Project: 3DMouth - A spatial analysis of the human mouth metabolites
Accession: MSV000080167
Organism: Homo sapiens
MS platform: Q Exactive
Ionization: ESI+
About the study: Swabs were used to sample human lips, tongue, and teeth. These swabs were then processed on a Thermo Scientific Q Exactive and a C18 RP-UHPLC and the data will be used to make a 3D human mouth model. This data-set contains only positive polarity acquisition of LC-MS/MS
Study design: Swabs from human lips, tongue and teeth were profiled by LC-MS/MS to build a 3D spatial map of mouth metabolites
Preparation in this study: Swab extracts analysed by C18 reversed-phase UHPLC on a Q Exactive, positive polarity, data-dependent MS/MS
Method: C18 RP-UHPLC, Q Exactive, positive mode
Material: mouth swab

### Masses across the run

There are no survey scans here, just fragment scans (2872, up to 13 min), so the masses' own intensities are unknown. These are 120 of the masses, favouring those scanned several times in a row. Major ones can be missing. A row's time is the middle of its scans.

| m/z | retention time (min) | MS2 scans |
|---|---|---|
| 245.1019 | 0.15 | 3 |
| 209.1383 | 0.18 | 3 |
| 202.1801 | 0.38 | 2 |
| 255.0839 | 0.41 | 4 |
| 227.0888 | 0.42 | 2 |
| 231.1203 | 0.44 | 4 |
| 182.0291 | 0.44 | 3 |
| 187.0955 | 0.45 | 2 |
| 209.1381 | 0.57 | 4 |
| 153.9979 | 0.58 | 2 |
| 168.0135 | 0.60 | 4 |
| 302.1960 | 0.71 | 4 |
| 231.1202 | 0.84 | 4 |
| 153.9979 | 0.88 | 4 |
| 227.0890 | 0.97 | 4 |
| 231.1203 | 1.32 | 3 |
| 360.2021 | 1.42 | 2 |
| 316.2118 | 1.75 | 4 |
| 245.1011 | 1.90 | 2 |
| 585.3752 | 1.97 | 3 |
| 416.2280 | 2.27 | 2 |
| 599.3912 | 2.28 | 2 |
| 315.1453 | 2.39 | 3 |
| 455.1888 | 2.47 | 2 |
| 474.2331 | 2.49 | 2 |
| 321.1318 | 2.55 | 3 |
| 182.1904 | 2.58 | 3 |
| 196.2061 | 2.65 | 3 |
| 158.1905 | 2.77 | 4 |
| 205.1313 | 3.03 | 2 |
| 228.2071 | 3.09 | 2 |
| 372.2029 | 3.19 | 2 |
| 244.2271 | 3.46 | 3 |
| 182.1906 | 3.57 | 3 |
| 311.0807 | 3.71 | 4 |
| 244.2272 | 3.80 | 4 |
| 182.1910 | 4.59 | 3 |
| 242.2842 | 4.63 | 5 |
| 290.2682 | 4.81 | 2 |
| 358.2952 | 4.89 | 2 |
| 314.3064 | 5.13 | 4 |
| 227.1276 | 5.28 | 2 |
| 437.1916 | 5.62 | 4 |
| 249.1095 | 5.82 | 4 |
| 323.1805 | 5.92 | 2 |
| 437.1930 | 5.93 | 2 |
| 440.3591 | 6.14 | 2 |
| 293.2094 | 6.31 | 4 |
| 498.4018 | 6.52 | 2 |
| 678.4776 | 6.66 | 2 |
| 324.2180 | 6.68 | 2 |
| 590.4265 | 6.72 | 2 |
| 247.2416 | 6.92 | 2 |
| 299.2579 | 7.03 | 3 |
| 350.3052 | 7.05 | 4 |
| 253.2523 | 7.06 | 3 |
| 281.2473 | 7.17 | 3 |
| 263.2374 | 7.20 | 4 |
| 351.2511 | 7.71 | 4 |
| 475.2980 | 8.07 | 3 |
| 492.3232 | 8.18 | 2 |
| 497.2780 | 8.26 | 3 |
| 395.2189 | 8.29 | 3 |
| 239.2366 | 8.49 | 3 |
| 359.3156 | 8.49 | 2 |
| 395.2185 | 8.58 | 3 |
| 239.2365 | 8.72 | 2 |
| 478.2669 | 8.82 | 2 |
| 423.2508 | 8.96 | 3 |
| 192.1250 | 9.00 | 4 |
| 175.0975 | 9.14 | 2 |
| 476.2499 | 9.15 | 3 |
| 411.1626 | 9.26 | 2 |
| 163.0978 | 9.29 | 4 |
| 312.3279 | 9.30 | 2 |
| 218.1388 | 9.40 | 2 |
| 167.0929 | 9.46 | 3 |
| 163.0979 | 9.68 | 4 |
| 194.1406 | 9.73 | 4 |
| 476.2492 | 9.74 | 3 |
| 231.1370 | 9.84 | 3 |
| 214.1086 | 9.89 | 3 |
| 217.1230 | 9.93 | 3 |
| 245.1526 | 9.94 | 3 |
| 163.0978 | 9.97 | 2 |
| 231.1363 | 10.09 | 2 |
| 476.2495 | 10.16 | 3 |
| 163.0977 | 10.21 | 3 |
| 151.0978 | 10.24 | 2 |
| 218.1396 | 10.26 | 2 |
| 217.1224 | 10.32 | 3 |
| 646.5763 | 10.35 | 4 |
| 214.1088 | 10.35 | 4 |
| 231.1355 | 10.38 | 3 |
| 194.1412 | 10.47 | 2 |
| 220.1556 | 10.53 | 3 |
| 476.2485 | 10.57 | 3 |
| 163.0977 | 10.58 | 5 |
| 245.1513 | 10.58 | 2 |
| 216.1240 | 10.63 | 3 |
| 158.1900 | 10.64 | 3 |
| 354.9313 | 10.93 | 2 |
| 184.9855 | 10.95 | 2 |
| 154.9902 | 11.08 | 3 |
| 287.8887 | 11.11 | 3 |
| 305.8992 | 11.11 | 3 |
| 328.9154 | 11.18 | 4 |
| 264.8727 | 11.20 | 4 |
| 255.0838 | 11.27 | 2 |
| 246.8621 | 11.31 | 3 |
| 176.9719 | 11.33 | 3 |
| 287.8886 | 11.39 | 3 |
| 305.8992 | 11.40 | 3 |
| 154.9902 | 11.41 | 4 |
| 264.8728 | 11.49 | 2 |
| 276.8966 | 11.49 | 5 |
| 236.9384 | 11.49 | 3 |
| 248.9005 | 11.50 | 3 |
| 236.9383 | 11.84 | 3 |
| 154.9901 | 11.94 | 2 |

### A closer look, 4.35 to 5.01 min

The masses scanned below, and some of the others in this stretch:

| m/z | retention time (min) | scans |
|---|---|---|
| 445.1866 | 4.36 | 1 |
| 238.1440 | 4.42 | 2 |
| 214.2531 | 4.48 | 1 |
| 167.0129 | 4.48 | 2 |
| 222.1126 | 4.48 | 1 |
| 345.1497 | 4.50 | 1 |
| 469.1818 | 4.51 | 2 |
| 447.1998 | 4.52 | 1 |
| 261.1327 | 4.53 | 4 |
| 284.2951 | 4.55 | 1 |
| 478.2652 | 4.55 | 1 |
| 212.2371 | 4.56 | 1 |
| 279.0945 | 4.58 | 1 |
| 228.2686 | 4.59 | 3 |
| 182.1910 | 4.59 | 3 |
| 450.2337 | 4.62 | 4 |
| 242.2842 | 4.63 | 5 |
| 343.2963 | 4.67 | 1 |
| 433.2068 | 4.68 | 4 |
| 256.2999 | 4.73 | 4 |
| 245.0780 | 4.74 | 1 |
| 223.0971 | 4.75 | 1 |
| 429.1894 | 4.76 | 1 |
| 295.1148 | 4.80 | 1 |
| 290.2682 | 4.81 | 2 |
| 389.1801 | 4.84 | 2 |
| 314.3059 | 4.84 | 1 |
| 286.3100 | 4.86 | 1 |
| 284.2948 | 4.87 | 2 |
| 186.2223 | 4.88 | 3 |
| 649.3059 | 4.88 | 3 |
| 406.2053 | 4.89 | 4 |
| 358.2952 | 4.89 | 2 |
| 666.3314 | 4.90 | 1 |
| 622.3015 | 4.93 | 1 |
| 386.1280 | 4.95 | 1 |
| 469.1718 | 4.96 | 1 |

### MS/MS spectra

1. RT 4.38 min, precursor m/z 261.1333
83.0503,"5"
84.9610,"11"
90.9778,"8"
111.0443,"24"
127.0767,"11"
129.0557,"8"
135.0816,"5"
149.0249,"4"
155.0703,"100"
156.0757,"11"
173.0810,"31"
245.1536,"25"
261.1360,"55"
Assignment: Probably not a sample metabolite as such: magnesium adduct ion, MgC12H19N3O2+.

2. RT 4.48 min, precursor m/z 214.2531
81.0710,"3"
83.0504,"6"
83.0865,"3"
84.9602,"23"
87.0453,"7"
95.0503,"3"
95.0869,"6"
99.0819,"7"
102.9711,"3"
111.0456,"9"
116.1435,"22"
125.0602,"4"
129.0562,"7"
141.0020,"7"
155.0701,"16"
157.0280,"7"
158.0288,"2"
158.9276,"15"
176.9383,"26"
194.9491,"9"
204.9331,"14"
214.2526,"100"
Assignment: Best ion formula, uncertain: C14H32N+. A better scan would help confirm this.

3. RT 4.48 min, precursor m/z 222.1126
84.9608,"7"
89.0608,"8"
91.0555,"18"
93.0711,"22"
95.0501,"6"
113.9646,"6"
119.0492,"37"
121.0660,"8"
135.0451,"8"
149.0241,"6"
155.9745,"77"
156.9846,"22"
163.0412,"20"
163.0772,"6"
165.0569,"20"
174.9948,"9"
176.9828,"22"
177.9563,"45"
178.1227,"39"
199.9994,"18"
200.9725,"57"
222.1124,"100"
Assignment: Neutral losses: CO2 to 178.1227, C5H7NO3 to 93.0711. The ion is C12H16NO3+. Much of the strong signal is not assigned to this ion.

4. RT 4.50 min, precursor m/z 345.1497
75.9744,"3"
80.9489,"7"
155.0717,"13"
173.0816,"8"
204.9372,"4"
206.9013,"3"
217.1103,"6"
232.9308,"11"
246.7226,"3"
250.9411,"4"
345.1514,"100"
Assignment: Best ion formula, uncertain: C14H26NaO8+. This ion alone may not settle the call.

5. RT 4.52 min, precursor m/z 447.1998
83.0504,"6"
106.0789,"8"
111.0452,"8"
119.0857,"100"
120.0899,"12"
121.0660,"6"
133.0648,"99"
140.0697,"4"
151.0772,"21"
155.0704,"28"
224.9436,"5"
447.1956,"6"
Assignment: The ion is C24H31O8+. A better scan would help confirm this.
Possible structures for C24H30O8 [M+H]+ (probability): COc1ccc(C2OC3COC(c4ccc(C)c(C)c4)OC3C(C(O)CO)O2)cc1OC (0.12); COc1ccc(C2OCC3OC(c4ccc(C)c(C)c4)OC(C(O)CO)C3O2)cc1OC (0.08); something else (0.80)

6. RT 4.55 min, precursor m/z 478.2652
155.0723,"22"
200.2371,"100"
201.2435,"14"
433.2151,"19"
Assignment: The ion is C22H40NO10+. A better scan would help confirm this.

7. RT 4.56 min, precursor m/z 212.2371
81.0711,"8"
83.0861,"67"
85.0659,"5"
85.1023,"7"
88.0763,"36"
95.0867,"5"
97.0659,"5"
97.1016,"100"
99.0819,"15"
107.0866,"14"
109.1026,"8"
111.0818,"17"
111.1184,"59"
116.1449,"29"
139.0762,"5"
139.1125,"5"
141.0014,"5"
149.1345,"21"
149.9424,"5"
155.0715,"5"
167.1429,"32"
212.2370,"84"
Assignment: Best ion formula, uncertain: C14H30N+. This spectrum alone may not be enough to confirm it.
Possible structures for C14H29N [M+H]+ (probability): tetradec-7-en-1-amine, CCCCCCC=CCCCCCCN (0.16); something else (0.84)

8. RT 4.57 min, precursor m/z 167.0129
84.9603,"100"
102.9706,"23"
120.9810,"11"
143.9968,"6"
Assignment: Reads as inorganic or metal-containing ion.

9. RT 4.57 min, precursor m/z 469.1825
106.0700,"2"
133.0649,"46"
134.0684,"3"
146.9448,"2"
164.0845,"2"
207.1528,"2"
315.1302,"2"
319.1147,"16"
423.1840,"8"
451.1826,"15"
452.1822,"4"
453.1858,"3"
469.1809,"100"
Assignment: Best ion formula, uncertain: C24H30NaO8+. A better scan would help confirm this.
Possible structures for C24H30O8 [M+Na]+ (probability): CC=Cc1cc(OC)c(OC(C)C(OC(C)=O)c2cc(OC)c(O)c(OC)c2)c(OC)c1 (0.10); something else (0.90)

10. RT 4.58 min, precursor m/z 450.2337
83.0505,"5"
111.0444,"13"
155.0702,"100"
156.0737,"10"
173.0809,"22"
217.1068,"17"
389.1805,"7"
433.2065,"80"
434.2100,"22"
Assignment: Neutral losses: NH3 to 433.2065. [M+NH4]+ of C20H32O10, probably 1,4,7,14,17,20-hexaoxacyclohexacosane-8,13,21,26-tetrone, O=C1CCCCC(=O)OCCOCCOC(=O)CCCCC(=O)OCCOCCO1. Class: Carboxylic acids and derivatives.
Possible structures for C20H32O10 [M+NH4]+ (probability): 1,4,7,14,17,20-hexaoxacyclohexacosane-8,13,21,26-tetrone, O=C1CCCCC(=O)OCCOCCOC(=O)CCCCC(=O)OCCOCCO1 (0.74); something else (0.26)

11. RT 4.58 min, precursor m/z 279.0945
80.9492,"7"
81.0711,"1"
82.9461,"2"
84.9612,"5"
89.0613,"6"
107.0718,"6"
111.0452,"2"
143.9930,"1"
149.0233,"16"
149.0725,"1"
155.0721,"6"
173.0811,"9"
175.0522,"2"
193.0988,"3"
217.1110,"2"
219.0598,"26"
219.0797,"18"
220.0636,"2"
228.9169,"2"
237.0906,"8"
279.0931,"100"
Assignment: Best ion formula, uncertain: C18H16OP+.

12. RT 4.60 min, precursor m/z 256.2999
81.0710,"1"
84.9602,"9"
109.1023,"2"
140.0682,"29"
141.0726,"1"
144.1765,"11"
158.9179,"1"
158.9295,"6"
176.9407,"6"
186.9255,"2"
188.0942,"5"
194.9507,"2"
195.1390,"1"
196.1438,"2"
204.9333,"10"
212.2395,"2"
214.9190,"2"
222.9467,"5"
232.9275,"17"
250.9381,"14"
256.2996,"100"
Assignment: Best ion formula, uncertain: C17H38N+. This spectrum alone may not be enough to confirm it.

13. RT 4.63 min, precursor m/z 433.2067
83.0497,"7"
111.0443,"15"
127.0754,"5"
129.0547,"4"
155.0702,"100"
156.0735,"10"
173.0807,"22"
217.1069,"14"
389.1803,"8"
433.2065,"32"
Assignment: Tentatively 1,4,7,14,17,20-hexaoxacyclohexacosane-8,13,21,26-tetrone, O=C1CCCCC(=O)OCCOCCOC(=O)CCCCC(=O)OCCOCCO1 (C20H32O10, [M+H]+). Class: Carboxylic acids and derivatives.
Possible structures for C20H32O10 [M+H]+ (probability): 1,4,7,14,17,20-hexaoxacyclohexacosane-8,13,21,26-tetrone, O=C1CCCCC(=O)OCCOCCOC(=O)CCCCC(=O)OCCOCCO1 (0.67); something else (0.33)

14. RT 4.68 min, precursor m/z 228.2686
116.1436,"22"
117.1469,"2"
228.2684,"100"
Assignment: The ion is C15H34N+. Class: Organonitrogen compounds.

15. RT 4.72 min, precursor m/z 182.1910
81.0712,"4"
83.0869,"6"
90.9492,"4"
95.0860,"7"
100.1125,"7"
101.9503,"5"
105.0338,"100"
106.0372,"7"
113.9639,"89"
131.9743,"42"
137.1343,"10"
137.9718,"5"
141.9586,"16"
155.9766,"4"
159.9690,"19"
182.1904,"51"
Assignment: Neutral losses: C2H7N to 137.1343. Best ion formula, uncertain: C12H24N+. Much of the strong signal is not assigned to this ion.

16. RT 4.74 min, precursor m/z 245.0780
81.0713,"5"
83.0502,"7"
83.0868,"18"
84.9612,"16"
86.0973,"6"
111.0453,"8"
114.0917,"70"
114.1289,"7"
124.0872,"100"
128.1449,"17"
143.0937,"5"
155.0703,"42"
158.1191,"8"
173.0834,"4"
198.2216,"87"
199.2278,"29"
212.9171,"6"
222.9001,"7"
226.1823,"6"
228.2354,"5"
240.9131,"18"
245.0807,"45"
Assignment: The ion is C12H14NaO4+. This ion alone may not settle the call.

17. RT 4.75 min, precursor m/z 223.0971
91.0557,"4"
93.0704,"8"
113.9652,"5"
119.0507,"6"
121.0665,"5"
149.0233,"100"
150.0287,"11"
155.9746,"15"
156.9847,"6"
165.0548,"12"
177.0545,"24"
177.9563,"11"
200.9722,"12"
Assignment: Diethyl phthalate, CCOC(=O)c1ccccc1C(=O)OCC; C12H14O4, [M+H]+. No standard was run. Class: Benzene and substituted derivatives.
Possible structures for C12H14O4 [M+H]+ (probability): Diethyl phthalate, CCOC(=O)c1ccccc1C(=O)OCC (0.92); something else (0.08)

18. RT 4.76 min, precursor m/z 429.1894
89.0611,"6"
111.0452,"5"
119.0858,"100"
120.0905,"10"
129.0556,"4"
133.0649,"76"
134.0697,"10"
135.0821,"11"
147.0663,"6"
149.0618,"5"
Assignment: Best ion formula, uncertain: C24H29O7+.

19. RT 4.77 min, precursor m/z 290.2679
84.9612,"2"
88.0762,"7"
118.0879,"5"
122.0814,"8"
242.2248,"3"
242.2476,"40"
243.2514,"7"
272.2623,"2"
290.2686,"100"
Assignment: Ion C16H36NO3+, likely [M+H]+ of C16H35NO3; structure open. Class: Organonitrogen compounds.
Possible structures for C16H35NO3 [M+H]+ (probability): N,N-bis(2-hydroxyethyl)dodecan-1-amine oxide, CCCCCCCCCCCC[N+]([O-])(CCO)CCO (0.46); something else (0.54)

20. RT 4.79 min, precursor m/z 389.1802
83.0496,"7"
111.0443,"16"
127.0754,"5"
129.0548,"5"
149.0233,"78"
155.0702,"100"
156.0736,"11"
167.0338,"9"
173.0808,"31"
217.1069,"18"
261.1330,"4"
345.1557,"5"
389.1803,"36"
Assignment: Tentatively 1,4,7,14,17-pentaoxacyclotricosane-8,13,18,23-tetrone, O=C1CCCCC(=O)OCCOC(=O)CCCCC(=O)OCCOCCO1 (C18H28O9, [M+H]+).
Possible structures for C18H28O9 [M+H]+ (probability): 1,4,7,14,17-pentaoxacyclotricosane-8,13,18,23-tetrone, O=C1CCCCC(=O)OCCOC(=O)CCCCC(=O)OCCOCCO1 (0.65); something else (0.35)

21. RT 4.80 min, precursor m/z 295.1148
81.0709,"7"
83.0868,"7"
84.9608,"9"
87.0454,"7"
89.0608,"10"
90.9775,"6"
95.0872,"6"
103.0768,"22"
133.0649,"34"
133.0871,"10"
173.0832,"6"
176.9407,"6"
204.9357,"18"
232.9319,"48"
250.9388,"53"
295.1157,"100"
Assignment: Best ion formula, uncertain: C13H20NaO6+. This spectrum alone may not be enough to confirm it.

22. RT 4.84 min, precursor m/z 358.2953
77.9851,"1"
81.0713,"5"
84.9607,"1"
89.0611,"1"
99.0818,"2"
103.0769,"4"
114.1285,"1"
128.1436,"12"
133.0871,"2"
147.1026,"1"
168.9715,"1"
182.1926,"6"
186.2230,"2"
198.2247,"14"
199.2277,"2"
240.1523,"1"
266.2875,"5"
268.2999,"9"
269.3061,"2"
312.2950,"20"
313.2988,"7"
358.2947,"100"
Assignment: The ion is C20H40NO4+. Class: Carboxylic acids and derivatives.

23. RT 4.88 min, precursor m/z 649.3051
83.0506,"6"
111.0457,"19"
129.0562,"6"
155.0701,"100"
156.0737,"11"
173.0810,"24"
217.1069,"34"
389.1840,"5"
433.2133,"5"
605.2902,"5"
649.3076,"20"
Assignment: Best ion formula, uncertain: C30H49O15+.
Possible structures for C30H48O15 [M+H]+ (probability): O=C1CCCCC(=O)OCCOCCOC(=O)CCCCC(=O)OCCOCCOC(=O)CCCCC(=O)OCCOCCO1 (in silico) (0.22); something else (0.78)

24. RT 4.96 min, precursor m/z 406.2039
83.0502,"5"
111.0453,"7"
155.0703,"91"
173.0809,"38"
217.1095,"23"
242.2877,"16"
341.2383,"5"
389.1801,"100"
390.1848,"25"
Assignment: Neutral losses: NH3 to 389.1801. Tentatively 1,4,7,14,17-pentaoxacyclotricosane-8,13,18,23-tetrone, O=C1CCCCC(=O)OCCOC(=O)CCCCC(=O)OCCOCCO1 or a related isomer (C18H28O9, [M+NH4]+).
Possible structures for C18H28O9 [M+NH4]+ (probability): 1,4,7,14,17-pentaoxacyclotricosane-8,13,18,23-tetrone, O=C1CCCCC(=O)OCCOC(=O)CCCCC(=O)OCCOCCO1 (0.36); something else (0.64)

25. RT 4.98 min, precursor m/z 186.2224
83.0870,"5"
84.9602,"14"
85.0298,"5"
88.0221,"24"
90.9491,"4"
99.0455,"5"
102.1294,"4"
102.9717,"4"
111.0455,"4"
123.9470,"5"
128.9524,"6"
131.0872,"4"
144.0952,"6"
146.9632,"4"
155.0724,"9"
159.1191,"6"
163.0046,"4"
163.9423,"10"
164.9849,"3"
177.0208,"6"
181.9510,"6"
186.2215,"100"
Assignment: The ion is C12H28N+. Possibly formed in the source.

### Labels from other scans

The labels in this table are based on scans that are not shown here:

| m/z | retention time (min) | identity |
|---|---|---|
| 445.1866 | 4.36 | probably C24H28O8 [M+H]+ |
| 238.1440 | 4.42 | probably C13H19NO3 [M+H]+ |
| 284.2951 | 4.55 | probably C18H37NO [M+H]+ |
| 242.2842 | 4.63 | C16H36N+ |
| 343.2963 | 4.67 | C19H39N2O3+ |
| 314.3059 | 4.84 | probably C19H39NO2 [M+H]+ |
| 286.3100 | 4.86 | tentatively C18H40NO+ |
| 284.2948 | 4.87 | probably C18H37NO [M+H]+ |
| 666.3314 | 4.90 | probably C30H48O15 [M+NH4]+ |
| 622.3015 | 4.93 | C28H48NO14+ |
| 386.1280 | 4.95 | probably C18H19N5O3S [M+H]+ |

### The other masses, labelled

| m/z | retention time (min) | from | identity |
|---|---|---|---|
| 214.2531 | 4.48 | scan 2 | tentatively C14H32N+ |
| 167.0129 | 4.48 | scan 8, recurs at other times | probably an inorganic or metal-containing ion (perhaps background, or a peak's tail) |
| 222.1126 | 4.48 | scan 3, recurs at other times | probably C12H16NO3+ (the spectrum may be mixed) (perhaps background, or a peak's tail) |
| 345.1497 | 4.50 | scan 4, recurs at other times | tentatively C14H26NaO8+ (perhaps background, or a peak's tail) |
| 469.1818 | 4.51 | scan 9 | tentatively C24H30NaO8+ |
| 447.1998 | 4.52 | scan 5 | probably C24H31O8+ |
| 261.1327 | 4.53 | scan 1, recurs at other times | probably a magnesium adduct ion (perhaps background, or a peak's tail) |
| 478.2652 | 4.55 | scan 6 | probably C22H40NO10+ |
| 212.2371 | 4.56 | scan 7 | tentatively C14H30N+ |
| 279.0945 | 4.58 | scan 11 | tentatively C18H16OP+ |
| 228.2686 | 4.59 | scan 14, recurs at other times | C15H34N+ (perhaps background, or a peak's tail) |
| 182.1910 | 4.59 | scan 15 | tentatively C12H24N+ (the spectrum may be mixed) |
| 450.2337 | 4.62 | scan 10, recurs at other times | likely 1,4,7,14,17,20-hexaoxacyclohexacosane-8,13,21,26-tetrone, C20H32O10 [M+NH4]+, usually a lab contaminant (perhaps background, or a peak's tail) |
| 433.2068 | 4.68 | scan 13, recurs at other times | tentatively 1,4,7,14,17,20-hexaoxacyclohexacosane-8,13,21,26-tetrone, C20H32O10 [M+H]+, usually a lab contaminant (perhaps background, or a peak's tail) |
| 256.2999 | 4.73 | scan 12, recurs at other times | tentatively C17H38N+ (perhaps background, or a peak's tail) |
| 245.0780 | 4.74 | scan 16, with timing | probably [M+Na]+ of the molecule that gives 223.0971 (Diethyl phthalate), usually a lab contaminant |
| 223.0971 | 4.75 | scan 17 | Diethyl phthalate, C12H14O4 [M+H]+, usually a lab contaminant |
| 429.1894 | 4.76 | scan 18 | tentatively C24H29O7+ |
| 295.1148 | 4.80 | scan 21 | tentatively C13H20NaO6+ |
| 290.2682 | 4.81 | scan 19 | probably C16H35NO3 [M+H]+ |
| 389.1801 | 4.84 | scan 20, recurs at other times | tentatively 1,4,7,14,17-pentaoxacyclotricosane-8,13,18,23-tetrone, C18H28O9 [M+H]+, usually a lab contaminant (perhaps background, or a peak's tail) |
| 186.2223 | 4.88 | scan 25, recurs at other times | probably C12H28N+ (perhaps background, or a peak's tail) |
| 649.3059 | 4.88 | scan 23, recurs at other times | tentatively C30H49O15+ (perhaps background, or a peak's tail) |
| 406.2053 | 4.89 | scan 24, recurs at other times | tentatively 1,4,7,14,17-pentaoxacyclotricosane-8,13,18,23-tetrone or an isomer, C18H28O9 [M+NH4]+, usually a lab contaminant (perhaps background, or a peak's tail) |
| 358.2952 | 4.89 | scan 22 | C20H40NO4+ |
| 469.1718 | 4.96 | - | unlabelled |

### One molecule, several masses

- At 4.75 min, 2 masses probably come from one molecule, Diethyl phthalate (C12H14O4), usually a lab contaminant: 223.0971 [M+H]+ and 245.0780 [M+Na]+.